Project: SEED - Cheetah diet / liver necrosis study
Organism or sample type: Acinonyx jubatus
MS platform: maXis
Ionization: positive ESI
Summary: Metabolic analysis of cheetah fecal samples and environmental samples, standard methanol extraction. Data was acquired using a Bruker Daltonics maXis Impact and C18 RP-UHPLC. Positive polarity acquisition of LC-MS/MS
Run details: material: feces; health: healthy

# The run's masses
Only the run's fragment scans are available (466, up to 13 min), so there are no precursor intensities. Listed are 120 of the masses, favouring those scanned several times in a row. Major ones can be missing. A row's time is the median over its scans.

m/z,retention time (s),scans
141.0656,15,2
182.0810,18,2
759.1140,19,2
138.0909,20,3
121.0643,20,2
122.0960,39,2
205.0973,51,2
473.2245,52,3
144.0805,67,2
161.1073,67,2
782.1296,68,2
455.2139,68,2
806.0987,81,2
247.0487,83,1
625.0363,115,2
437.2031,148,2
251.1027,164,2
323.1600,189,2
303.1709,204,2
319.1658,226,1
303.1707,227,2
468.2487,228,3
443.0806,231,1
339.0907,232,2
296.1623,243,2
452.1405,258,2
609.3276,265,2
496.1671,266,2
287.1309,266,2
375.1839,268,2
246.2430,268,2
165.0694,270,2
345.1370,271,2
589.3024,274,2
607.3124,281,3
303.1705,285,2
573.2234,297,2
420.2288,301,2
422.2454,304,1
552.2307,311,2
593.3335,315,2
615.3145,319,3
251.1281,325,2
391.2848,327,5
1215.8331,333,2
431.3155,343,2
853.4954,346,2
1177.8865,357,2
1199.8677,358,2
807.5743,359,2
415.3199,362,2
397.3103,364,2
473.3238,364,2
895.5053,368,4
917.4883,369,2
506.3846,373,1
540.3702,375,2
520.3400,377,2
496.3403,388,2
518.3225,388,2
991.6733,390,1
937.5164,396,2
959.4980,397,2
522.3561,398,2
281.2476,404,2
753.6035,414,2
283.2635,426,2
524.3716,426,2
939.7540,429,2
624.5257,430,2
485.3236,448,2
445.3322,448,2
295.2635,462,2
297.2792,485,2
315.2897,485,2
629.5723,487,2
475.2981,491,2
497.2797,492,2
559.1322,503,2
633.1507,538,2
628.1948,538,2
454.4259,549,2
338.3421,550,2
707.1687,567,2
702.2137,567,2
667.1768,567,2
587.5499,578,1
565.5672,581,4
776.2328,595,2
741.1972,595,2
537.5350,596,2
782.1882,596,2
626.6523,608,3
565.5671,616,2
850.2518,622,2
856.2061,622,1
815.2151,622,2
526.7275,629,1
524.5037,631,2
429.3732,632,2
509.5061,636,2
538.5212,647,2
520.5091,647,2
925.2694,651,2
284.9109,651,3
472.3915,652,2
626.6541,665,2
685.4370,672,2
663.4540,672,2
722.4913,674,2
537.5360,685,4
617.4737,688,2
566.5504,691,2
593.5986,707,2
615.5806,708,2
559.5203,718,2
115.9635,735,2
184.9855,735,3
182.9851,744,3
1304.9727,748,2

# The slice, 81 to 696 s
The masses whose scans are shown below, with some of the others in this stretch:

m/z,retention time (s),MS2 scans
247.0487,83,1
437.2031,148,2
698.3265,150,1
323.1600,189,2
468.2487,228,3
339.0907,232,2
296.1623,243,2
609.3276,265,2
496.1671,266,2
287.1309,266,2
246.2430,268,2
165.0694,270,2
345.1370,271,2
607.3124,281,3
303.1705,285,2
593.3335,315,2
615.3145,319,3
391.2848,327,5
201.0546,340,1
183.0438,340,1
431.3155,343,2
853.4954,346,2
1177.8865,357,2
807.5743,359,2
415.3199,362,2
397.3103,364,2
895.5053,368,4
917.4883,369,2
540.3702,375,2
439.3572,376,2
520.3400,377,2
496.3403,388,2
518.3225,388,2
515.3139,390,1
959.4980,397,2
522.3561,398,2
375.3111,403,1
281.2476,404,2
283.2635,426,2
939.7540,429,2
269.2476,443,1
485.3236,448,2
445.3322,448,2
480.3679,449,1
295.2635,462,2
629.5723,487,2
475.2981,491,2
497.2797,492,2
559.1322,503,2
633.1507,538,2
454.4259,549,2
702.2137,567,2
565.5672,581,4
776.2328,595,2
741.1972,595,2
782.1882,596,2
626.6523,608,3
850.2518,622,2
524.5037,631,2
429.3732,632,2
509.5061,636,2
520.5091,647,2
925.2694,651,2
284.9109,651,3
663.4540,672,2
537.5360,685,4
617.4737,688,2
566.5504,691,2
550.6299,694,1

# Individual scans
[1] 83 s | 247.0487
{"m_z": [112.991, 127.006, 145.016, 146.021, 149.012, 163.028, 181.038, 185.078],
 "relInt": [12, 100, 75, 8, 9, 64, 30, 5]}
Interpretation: Likely calcium adduct ion: CaC8H15O6+.

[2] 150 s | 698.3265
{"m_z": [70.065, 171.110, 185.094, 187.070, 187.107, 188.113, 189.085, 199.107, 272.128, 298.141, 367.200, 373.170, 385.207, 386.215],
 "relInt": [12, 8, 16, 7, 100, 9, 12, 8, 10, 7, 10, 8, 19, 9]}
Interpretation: Low-mass fragments fit 70.065 C4H8N+.

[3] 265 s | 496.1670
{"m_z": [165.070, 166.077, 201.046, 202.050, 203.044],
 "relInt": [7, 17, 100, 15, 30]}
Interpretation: Tentatively O=C(COCCN1CCN(C(c2ccccc2)c2ccc(Cl)cc2)CC1)NCCS(=O)(=O)O (C23H30ClN3O5S, [M+H]+).
Peak assignments: m/z 165.070 C13H9+; m/z 203.044 C10H7N2O3+
Ranked candidates for C23H30ClN3O5S [M+H]+: O=C(COCCN1CCN(C(c2ccccc2)c2ccc(Cl)cc2)CC1)NCCS(=O)(=O)O, p=0.56; something else, p=0.44

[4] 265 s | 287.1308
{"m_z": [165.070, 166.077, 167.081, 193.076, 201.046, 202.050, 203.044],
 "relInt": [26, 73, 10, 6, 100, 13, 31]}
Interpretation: [M+H]+ of C17H19ClN2, probably 1-[(4-Chlorophenyl)phenylmethyl]piperazine, Clc1ccc(C(c2ccccc2)N2CCNCC2)cc1. Likely class: Benzene and substituted derivatives.
Peak assignments: m/z 165.070 C13H9+ (C4H11ClN2 lost); m/z 166.077 C13H10+•; m/z 201.046 C13H10Cl+ from *C(c1ccccc1)c1ccc(Cl)cc1
Ranked candidates for C17H19ClN2 [M+H]+: 1-[(4-Chlorophenyl)phenylmethyl]piperazine, Clc1ccc(C(c2ccccc2)N2CCNCC2)cc1, p=0.86; something else, p=0.14

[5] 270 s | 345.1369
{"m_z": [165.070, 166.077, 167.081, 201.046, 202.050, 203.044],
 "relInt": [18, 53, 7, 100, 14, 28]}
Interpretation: [M+H]+ of C19H21ClN2O2, probably De(carboxymethoxy) cetirizine acetic acid, O=C(O)CN1CCN(C(c2ccccc2)c2ccc(Cl)cc2)CC1.
Peak assignments: m/z 165.070 C13H9+ (C6H13ClN2O2 lost); m/z 166.077 C13H10+•; m/z 201.046 C13H10Cl+ from *C(c1ccccc1)c1ccc(Cl)cc1
Ranked candidates for C19H21ClN2O2 [M+H]+: De(carboxymethoxy) cetirizine acetic acid, O=C(O)CN1CCN(C(c2ccccc2)c2ccc(Cl)cc2)CC1, p=0.78; something else, p=0.22

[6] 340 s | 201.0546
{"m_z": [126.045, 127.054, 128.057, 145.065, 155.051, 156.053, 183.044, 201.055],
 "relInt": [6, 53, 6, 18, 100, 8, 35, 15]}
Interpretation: Likely formula C12H8O3 ([M+H]+, ion C12H9O3+).
Peak assignments: m/z 127.054 C10H7+ (C2H2O3 lost); m/z 145.065 C10H9O+ (C2O2 lost); m/z 183.044 C12H7O2+ (H2O lost); m/z 201.055 C12H9O3+ precursor

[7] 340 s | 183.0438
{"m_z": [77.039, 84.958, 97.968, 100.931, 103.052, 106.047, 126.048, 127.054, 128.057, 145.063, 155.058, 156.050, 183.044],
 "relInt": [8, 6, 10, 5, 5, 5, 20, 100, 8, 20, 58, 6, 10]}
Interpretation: Comes out with scan 6, and together they fit one molecule, C12H8O3, as [M+H]+ there and [M+H-H2O]+ here. Going by this scan only: Likely calcium adduct ion: CaC6H11N2O2+.

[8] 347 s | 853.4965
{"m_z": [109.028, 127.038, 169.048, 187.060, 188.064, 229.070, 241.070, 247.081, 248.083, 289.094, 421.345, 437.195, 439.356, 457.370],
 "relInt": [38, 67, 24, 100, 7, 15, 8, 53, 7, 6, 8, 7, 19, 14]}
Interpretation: Likely formula C45H72O15 ([M+H]+, ion C45H73O15+).
Peak assignments: m/z 109.028 C6H5O2+; m/z 127.038 C6H7O3+; m/z 169.048 C8H9O4+; m/z 187.060 C8H11O5+; m/z 229.070 C10H13O6+; m/z 241.070 C11H13O6+; m/z 247.081 C10H15O7+; m/z 421.345 C30H45O+; m/z 437.195 C26H29O6+; m/z 439.356 C30H47O2+

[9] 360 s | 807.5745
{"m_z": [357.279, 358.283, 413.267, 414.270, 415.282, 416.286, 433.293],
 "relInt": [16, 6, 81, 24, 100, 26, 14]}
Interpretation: Composition C48H80NaO8+; not identified further. Likely class: Steroids and steroid derivatives.
Peak assignments: m/z 357.279 C24H37O2+; m/z 413.267 C26H37O4+; m/z 415.282 C26H39O4+; m/z 433.293 C26H41O5+

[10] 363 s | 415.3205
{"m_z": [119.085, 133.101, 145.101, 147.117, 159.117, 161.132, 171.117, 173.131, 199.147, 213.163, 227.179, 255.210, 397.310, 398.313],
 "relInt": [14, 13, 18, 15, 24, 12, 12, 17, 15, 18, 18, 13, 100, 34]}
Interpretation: Level 2: trihydroxycholestanoic acid | C27H46O5 | [M+H-2H2O]+ | CC(CCCC(C)C1CCC2C3C(O)CC4CC(O)CCC4(C)C3CC(O)C12C)C(=O)O.
Peak assignments: m/z 119.085 C9H11+; m/z 133.101 C10H13+; m/z 145.101 C11H13+; m/z 147.117 C11H15+; m/z 159.117 C12H15+; m/z 161.132 C12H17+; m/z 171.117 C13H15+; m/z 173.131 C13H17+; m/z 199.147 C15H19+; m/z 213.163 C16H21+; m/z 227.179 C17H23+ (C10H20O3 lost); m/z 255.210 C19H27+ (C8H16O3 lost); m/z 397.310 C27H41O2+ (H2O lost)

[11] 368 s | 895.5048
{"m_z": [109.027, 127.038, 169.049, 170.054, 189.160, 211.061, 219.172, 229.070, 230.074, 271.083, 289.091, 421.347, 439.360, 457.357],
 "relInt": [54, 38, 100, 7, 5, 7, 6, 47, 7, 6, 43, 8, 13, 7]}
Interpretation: Composition C47H75O16+; not identified further. Likely class: Prenol lipids.
Peak assignments: m/z 109.027 C6H5O2+; m/z 127.038 C6H7O3+; m/z 169.049 C8H9O4+; m/z 229.070 C10H13O6+; m/z 289.091 C12H17O8+

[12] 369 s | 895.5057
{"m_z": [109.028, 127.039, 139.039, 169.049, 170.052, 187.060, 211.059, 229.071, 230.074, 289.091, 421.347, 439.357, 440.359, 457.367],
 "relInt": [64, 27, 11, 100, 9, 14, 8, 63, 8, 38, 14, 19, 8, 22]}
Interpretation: Composition C47H75O16+; not identified further. Likely class: Prenol lipids.
Peak assignments: m/z 109.028 C6H5O2+; m/z 127.039 C6H7O3+; m/z 139.039 C7H7O3+; m/z 169.049 C8H9O4+; m/z 211.059 C10H11O5+; m/z 229.071 C10H13O6+; m/z 289.091 C12H17O8+; m/z 439.357 C30H47O2+; m/z 457.367 C30H49O3+

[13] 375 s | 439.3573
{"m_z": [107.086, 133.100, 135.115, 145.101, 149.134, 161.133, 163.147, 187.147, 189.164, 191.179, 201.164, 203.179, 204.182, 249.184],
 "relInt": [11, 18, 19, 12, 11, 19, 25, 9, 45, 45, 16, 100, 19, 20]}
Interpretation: Composition C30H47O2+; not identified further.
Peak assignments: m/z 133.100 C10H13+; m/z 145.101 C11H13+; m/z 161.133 C12H17+; m/z 163.147 C12H19+; m/z 187.147 C14H19+; m/z 189.164 C14H21+; m/z 191.179 C14H23+; m/z 203.179 C15H23+; m/z 249.184 C16H25O2+ (C14H22 lost)
Ranked candidates: CC1(C)CCC2(C(=O)O)CCC3(C)C(=CCC4C5(C)CC=CC(C)(C)C5CCC43C)C2C1 as [M+H]+, p=0.10; Oleanolic acid, CC1(C)CCC2(C(=O)O)CCC3(C)C(=CCC4C5(C)CCC(O)C(C)(C)C5CCC43C)C2C1 as [M+H-H2O]+, p=0.06; Ursolic acid (Malol), CC1CC(C(=O)O)C2CCC3(C)C(=CCC4C5(C)CCC(O)C(C)(C)C5CCC43C)C2C1C as [M+H-H2O]+, p=0.05; Maprounic acid b805169k075, CC1CCC2(C)CCC3(C)C(=CCC4C5(C)CCC(O)C(C)(C)C5CCC43C)C2C1C(=O)O as [M+H-H2O]+, p=0.04; Oleanolic Acid (Caryophyllin), CC1(C)CC(C(=O)O)C2CCC3(C)C(=CCC4C5(C)CCC(O)C(C)(C)C5CCC43C)C2C1 as [M+H-H2O]+, p=0.04; something else, p=0.71

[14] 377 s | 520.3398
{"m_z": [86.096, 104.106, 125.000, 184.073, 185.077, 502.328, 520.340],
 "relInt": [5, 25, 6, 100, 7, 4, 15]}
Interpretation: Fragments are those of a lysophosphatidylcholine. Mass fits LPC 18:2, C26H50NO7P, as [M+H]+.
Peak assignments: m/z 86.096 C5H12N+; m/z 104.106 C5H14NO+; m/z 125.000 C2H6O4P+; m/z 184.073 C5H15NO4P+; m/z 502.328 C26H49NO6P+ (H2O lost); m/z 520.340 C26H51NO7P+ precursor

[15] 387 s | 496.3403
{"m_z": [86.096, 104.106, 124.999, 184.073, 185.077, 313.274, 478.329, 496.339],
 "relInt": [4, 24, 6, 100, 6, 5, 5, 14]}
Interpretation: [M+H]+ of LPC 16:0, C24H50NO7P (rule-based lipid annotation).
Peak assignments: m/z 86.096 C5H12N+; m/z 104.106 C5H14NO+; m/z 124.999 C2H6O4P+; m/z 184.073 C5H15NO4P+; m/z 478.329 C24H49NO6P+ (H2O lost); m/z 496.339 C24H51NO7P+ precursor

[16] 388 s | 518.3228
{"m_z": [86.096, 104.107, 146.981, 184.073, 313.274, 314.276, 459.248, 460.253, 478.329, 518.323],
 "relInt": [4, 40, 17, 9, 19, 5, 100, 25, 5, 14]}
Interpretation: Comes out with scan 15, and together they fit one molecule, C24H50NO7P, as [M+H]+ there and [M+Na]+ here. [M+Na]+ of C24H50NO7P. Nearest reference: LPC 16:0; the fit is partial. The spectrum gives chain length, not branching or attachment site.
Peak assignments: m/z 86.096 C5H12N+; m/z 104.107 C5H14NO+; m/z 146.981 C2H5NaO4P+; m/z 459.248 C21H41NaO7P+ (C3H9N lost); m/z 518.323 C24H50NNaO7P+ precursor

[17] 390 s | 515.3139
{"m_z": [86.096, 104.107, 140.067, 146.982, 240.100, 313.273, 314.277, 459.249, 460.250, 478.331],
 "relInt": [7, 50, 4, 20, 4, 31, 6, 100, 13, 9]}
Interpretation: Mass differences fit C4H8 to 459.249. Low-mass fragments fit 104.107 C5H14NO+, 86.096 C5H12N+. Possible markers: 104.107 (choline).

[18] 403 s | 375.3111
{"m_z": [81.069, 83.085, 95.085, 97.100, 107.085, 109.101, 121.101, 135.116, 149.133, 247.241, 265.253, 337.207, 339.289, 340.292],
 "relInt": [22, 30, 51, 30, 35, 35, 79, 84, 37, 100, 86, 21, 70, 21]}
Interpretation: Probably MG 18:0;O, C21H42O5, as [M+H]+.
Peak assignments: m/z 81.069 C6H9+; m/z 83.085 C6H11+; m/z 95.085 C7H11+; m/z 97.100 C7H13+; m/z 107.085 C8H11+; m/z 109.101 C8H13+; m/z 121.101 C9H13+; m/z 135.116 C10H15+; m/z 149.133 C11H17+; m/z 247.241 C18H31+; m/z 265.253 C18H33O+; m/z 339.289 C21H39O3+ (2 H2O lost)

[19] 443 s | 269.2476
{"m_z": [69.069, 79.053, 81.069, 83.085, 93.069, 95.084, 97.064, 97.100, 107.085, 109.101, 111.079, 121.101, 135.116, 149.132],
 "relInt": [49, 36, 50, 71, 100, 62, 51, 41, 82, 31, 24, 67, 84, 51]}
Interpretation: Probably FA 16:1 methyl ester, C17H32O2, as [M+H]+.
Peak assignments: m/z 69.069 C5H9+; m/z 81.069 C6H9+ (C11H24O2 lost); m/z 83.085 C6H11+ (C11H22O2 lost); m/z 93.069 C7H9+; m/z 95.084 C7H11+ (C10H22O2 lost); m/z 97.064 C6H9O+ (C11H24O lost); m/z 97.100 C7H13+ (C10H20O2 lost); m/z 107.085 C8H11+; m/z 109.101 C8H13+ (C9H20O2 lost); m/z 121.101 C9H13+; m/z 135.116 C10H15+

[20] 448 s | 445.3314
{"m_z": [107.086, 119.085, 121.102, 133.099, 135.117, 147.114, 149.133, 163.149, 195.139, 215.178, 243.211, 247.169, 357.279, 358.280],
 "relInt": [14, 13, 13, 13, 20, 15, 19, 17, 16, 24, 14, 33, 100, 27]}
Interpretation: Tentatively CC(CCC(=O)OCC=CCO)C1CCC2C3CCC4CC(O)CCC4(C)C3CC(O)C12C (C28H46O5, [M+H-H2O]+). Likely class: Steroids and steroid derivatives.
Peak assignments: m/z 107.086 C8H11+; m/z 119.085 C9H11+; m/z 149.133 C11H17+; m/z 243.211 C18H27+; m/z 247.169 C16H23O2+ (C12H22O2 lost); m/z 357.279 C24H37O2+ (C4H8O2 lost)
Ranked candidates for C28H46O5 [M+H-H2O]+: CC(CCC(=O)OCC=CCO)C1CCC2C3CCC4CC(O)CCC4(C)C3CC(O)C12C, p=0.57; CC(CCC(=O)OCC=CCO)C1CCC2C3C(O)CC4CC(O)CCC4(C)C3CCC12C, p=0.16; something else, p=0.27

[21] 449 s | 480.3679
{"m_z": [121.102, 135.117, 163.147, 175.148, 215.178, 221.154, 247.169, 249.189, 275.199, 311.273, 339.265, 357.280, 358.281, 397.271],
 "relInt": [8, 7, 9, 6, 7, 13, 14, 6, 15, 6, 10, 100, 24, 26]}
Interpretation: Comes out with scan 20, and the two masses fit one molecule, C28H46O5, as [M+H-H2O]+ there and [M+NH4]+ here. That would make the ion C28H50NO5+.

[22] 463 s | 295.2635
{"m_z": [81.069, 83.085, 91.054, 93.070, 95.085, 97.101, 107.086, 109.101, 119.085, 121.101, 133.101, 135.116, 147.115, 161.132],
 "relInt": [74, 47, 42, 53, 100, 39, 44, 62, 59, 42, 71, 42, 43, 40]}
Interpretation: Likely formula C19H34O2 ([M+H]+, ion C19H35O2+). Likely class: Fatty Acyls.
Peak assignments: m/z 81.069 C6H9+; m/z 83.085 C6H11+; m/z 91.054 C7H7+; m/z 93.070 C7H9+; m/z 95.085 C7H11+; m/z 97.101 C7H13+ (C12H22O2 lost); m/z 107.086 C8H11+ (C11H24O2 lost); m/z 109.101 C8H13+ (C11H22O2 lost); m/z 119.085 C9H11+; m/z 121.101 C9H13+ (C10H22O2 lost); m/z 133.101 C10H13+; m/z 135.116 C10H15+ (C9H20O2 lost); m/z 161.132 C12H17+

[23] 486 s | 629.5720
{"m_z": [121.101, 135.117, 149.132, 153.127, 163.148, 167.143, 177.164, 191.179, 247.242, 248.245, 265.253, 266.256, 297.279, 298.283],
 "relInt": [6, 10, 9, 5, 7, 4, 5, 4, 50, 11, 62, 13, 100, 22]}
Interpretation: Composition C38H77O6+; not identified further.

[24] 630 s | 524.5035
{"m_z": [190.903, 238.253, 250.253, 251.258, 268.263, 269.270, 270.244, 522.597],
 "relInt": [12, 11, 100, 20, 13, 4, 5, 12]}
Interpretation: Composition C33H66NO3+; not identified further.

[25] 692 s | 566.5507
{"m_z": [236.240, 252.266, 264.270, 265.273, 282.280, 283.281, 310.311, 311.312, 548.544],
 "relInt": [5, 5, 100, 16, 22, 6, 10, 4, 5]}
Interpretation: Composition C36H72NO3+; not identified further. A better scan would help confirm this.

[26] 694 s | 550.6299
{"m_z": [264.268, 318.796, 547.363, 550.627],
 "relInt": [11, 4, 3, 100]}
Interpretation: Tentative composition C38H80N+.

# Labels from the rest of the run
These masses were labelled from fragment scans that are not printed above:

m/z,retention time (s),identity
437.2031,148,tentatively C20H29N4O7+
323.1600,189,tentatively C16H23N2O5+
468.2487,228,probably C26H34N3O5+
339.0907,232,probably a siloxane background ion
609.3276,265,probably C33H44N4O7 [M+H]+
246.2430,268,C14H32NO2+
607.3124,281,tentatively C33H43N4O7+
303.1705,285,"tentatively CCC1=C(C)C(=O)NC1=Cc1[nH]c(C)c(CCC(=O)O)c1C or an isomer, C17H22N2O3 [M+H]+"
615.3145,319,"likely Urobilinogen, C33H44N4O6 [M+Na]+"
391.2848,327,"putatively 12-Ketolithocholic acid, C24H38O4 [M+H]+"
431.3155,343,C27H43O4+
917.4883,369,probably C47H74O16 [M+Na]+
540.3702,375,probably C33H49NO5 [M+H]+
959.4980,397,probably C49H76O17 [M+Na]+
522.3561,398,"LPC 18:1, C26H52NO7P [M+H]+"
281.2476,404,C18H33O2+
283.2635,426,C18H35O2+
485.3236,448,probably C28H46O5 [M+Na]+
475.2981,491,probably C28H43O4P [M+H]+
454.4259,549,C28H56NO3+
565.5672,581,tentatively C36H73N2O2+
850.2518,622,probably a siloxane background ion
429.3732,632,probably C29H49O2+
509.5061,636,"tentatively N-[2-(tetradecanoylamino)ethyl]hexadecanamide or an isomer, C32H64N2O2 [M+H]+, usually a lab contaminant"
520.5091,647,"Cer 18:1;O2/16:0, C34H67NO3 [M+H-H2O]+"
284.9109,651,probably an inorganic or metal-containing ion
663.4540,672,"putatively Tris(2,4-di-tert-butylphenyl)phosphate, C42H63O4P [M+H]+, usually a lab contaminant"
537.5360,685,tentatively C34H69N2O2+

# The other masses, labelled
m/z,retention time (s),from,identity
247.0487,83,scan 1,probably a calcium adduct ion
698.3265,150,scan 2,no label
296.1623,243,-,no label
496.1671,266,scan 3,"tentatively O=C(COCCN1CCN(C(c2ccccc2)c2ccc(Cl)cc2)CC1)NCCS(=O)(=O)O, C23H30ClN3O5S [M+H]+"
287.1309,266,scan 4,"likely 1-[(4-Chlorophenyl)phenylmethyl]piperazine, C17H19ClN2 [M+H]+"
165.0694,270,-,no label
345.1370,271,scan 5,"likely De(carboxymethoxy) cetirizine acetic acid, C19H21ClN2O2 [M+H]+"
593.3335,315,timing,probably [M+H]+ of the molecule that gives 615.3145 (likely Urobilinogen)
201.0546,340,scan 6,probably C12H8O3 [M+H]+
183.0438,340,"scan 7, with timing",probably [M+H-H2O]+ of the molecule that gives 201.0546 (C12H8O3)
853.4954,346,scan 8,probably C45H72O15 [M+H]+
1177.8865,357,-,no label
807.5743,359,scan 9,C48H80NaO8+
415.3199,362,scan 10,"putatively trihydroxycholestanoic acid, C27H46O5 [M+H-2H2O]+"
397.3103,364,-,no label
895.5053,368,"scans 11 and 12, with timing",probably [M+H]+ of the molecule that gives 917.4883 (C47H74O16)
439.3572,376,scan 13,C30H47O2+
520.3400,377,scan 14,"LPC 18:2, C26H50NO7P [M+H]+"
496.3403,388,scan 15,"LPC 16:0, C24H50NO7P [M+H]+"
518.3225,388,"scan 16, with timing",probably [M+Na]+ of the molecule that gives 496.3403 (LPC 16:0)
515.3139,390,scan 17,no label
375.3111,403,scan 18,"likely MG 18:0;O, C21H42O5 [M+H]+"
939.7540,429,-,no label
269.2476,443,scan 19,"likely FA 16:1 methyl ester, C17H32O2 [M+H]+"
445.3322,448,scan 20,"tentatively CC(CCC(=O)OCC=CCO)C1CCC2C3CCC4CC(O)CCC4(C)C3CC(O)C12C, C28H46O5 [M+H-H2O]+"
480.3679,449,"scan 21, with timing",probably [M+NH4]+ of the molecule that gives 445.3322 (C28H46O5)
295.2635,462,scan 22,probably C19H34O2 [M+H]+
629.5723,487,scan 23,probably C38H77O6+
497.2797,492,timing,probably [M+Na]+ of the molecule that gives 475.2981 (C28H43O4P)
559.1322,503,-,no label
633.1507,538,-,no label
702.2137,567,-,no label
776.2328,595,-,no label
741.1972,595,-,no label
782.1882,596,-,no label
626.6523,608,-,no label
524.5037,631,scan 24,probably C33H66NO3+
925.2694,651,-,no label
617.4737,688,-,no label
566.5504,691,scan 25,probably C36H72NO3+
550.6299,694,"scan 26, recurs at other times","tentatively C38H80N+ (perhaps background, or a peak's tail)"

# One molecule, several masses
- At 319 s, 2 masses probably come from one molecule, likely Urobilinogen (C33H44N4O6): 615.3145 [M+Na]+ and 593.3335 [M+H]+.
- At 340 s, 2 masses probably come from one molecule, C12H8O3: 201.0546 [M+H]+ and 183.0438 [M+H-H2O]+.
- At 369 s, 2 masses probably come from one molecule, C47H74O16: 917.4883 [M+Na]+ and 895.5053 [M+H]+.
- At 388 s, 2 masses probably come from one molecule, LPC 16:0 (C24H50NO7P): 496.3403 [M+H]+ and 518.3225 [M+Na]+.
- At 448 s, 2 masses probably come from one molecule, tentatively CC(CCC(=O)OCC=CCO)C1CCC2C3CCC4CC(O)CCC4(C)C3CC(O)C12C (C28H46O5): 445.3322 [M+H-H2O]+ and 480.3679 [M+NH4]+.
- At 491 s, 2 masses probably come from one molecule, C28H43O4P: 475.2981 [M+H]+ and 497.2797 [M+Na]+.